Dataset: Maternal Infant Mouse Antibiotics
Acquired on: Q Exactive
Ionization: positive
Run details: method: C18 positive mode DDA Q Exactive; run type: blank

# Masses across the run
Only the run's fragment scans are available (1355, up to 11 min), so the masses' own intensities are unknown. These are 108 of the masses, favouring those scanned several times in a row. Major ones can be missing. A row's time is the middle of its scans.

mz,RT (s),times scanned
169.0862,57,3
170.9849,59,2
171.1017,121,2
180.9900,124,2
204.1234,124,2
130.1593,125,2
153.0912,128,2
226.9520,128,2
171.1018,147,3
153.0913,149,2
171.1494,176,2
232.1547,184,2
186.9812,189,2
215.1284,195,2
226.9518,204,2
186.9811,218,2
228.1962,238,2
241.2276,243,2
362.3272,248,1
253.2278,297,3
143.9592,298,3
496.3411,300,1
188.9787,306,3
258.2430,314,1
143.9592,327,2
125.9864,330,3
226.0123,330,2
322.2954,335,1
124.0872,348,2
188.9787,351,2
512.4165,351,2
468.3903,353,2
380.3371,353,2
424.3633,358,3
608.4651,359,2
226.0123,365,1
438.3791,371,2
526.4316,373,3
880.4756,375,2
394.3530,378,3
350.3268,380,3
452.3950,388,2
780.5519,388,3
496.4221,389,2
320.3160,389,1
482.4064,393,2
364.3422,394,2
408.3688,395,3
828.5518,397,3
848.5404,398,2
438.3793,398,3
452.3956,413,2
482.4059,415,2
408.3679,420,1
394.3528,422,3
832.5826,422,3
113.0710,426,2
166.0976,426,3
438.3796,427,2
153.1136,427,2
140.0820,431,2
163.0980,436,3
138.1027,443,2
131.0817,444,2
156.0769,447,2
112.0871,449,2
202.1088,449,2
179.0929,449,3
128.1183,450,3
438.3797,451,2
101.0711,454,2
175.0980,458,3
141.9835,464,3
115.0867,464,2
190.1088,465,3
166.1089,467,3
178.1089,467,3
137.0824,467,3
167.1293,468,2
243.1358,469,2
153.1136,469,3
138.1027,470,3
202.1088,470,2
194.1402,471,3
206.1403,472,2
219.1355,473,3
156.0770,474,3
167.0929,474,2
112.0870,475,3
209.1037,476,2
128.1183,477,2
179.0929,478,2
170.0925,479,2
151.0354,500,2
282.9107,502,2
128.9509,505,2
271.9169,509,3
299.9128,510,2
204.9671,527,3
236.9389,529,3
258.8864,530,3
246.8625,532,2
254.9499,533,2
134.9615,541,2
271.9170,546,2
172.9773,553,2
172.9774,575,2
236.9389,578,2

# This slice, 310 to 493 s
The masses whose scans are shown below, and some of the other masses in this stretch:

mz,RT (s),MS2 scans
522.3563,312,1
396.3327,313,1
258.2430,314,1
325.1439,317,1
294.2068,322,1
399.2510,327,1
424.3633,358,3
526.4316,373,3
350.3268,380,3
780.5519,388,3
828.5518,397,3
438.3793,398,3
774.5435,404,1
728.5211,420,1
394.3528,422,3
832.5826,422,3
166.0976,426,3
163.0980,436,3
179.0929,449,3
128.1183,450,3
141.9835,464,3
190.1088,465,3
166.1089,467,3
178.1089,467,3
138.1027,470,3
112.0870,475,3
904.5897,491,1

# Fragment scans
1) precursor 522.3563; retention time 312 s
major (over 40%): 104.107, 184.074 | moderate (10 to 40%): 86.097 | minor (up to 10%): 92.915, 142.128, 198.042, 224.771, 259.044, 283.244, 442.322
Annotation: Assigned ions: 184.074 C5H15NO4P+, 104.107 C5H14NO+, 86.097 C5H12N+. Level 3: LPC 18:1 | C26H52NO7P | [M+H]+. Double-bond position and branching are not determined.

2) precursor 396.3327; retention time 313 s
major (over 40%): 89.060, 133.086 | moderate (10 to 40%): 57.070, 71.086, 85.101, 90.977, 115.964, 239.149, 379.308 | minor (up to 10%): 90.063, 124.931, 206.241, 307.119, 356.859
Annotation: Fragment formulas: 133.086 C6H13O3+, 89.060 C4H9O2+, 85.101 C6H13+. Likely formula C20H42O6 ([M+NH4]+, ion C20H46NO6+). Estimated probability 0.95. Likely class: Organooxygen compounds.
Structure candidates for C20H42O6 [M+NH4]+, most likely first: 0.52 2-[2-[2-[2-(2-decoxyethoxy)ethoxy]ethoxy]ethoxy]ethanol, CCCCCCCCCCOCCOCCOCCOCCOCCO; 0.06 CCCCC(C)CCCCOCCOCCOCCOCCOCCO; 0.05 CCCCCCC(C)CCOCCOCCOCCOCCOCCO; 0.04 CC(C)CCCCCCCOCCOCCOCCOCCOCCO; 0.04 CCCCCC(C)CCCOCCOCCOCCOCCOCCO; 0.29 other

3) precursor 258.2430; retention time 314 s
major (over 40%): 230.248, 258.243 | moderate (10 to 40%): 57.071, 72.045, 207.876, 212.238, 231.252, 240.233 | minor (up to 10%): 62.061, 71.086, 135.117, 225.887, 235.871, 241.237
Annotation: Peaks explained: 240.233 C15H30NO+, 230.248 C14H32NO+, 212.238 C14H30N+, 57.071 C4H9+. Likely formula C15H31NO2 ([M+H]+, ion C15H32NO2+). Estimated probability 0.90.
Structure candidates for C15H31NO2 [M+H]+, most likely first: 0.20 CCCCCCCCCCCCN(C=O)CCO (in silico); 0.80 other

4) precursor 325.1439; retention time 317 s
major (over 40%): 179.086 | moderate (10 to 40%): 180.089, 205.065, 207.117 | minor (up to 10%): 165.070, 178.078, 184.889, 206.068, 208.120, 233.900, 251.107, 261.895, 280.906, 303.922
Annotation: Peaks explained: 251.107 C17H15O2+, 207.117 C16H15+, 205.065 C15H9O+, 179.086 C14H11+, 165.070 C13H9+. Ion formula C20H21O4+; adduct and structure open. Estimated probability 1.00.

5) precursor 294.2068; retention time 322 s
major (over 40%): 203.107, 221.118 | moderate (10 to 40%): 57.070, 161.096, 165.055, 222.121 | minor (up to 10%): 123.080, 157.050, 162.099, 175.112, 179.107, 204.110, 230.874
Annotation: Assigned ions: 221.118 C13H17O3+, 161.096 C11H13O+, 57.070 C4H9+. Ion formula C17H28NO3+; adduct and structure open. Estimated probability 1.00. Likely class: Benzene and substituted derivatives.

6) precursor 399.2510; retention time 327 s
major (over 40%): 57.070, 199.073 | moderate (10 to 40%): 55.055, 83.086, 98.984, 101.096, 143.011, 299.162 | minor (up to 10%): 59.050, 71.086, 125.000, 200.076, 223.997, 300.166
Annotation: Peaks explained: 199.073 C6H16O5P+, 57.070 C4H9+. [M+H]+ of C18H39O7P: Tri(butoxyethyl)phosphate, CCCCOCCOP(=O)(OCCOCCCC)OCCOCCCC. Estimated probability 0.96. Likely class: Organic phosphoric acids and derivatives.
Structure candidates for C18H39O7P [M+H]+, most likely first: 0.96 Tri(butoxyethyl)phosphate, CCCCOCCOP(=O)(OCCOCCCC)OCCOCCCC; 0.04 other

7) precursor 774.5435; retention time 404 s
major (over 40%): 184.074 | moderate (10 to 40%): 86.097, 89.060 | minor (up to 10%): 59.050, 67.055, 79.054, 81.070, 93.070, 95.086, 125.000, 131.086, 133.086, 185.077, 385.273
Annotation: Fragments: 184.074 C5H15NO4P+, 86.097 C5H12N+, 67.055 C5H7+, 59.050 C3H7O+. Ion formula C45H77NO7P+; adduct and structure open. Estimated probability 0.98. Likely class: Glycerophospholipids.

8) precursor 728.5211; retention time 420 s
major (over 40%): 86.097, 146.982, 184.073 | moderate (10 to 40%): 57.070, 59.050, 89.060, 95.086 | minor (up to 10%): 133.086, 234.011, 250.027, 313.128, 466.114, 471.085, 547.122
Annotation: Likely formula C38H76NO8P ([M+Na]+, ion C38H76NNaO8P+). Estimated probability 0.91. Likely class: Glycerophospholipids. Another ion of the same compound would help confirm this.

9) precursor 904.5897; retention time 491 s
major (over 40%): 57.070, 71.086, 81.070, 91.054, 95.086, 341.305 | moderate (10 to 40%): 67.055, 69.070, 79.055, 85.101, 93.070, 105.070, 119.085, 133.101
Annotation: Fragment formulas: 341.305 C21H41O3+, 95.086 C7H11+, 91.054 C7H7+, 81.070 C6H9+, 71.086 C5H11+, 57.070 C4H9+. Ion formula C47H87NO13P+; adduct and structure open. Estimated probability 0.93. Likely class: Glycerophospholipids.

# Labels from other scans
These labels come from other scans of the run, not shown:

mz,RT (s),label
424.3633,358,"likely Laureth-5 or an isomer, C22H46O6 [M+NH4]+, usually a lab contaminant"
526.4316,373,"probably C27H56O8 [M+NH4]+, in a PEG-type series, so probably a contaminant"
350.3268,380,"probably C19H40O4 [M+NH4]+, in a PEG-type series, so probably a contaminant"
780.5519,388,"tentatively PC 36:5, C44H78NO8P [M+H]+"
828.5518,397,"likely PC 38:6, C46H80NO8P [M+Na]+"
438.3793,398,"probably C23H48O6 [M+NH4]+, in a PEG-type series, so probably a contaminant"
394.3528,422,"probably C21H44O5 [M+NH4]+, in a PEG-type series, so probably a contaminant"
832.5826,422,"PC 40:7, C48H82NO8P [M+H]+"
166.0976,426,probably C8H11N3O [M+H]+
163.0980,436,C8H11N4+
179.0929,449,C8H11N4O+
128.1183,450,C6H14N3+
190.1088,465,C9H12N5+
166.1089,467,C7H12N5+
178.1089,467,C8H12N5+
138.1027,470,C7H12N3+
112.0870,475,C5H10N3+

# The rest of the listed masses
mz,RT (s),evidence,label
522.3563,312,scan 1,"LPC 18:1, C26H52NO7P [M+H]+"
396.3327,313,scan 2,probably C20H42O6 [M+NH4]+
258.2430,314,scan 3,probably C15H31NO2 [M+H]+
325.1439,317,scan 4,C20H21O4+
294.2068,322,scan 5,C17H28NO3+
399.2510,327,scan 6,"Tri(butoxyethyl)phosphate, C18H39O7P [M+H]+, usually a lab contaminant"
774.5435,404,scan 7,C45H77NO7P+
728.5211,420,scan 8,probably C38H76NO8P [M+Na]+
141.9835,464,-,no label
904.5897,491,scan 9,C47H87NO13P+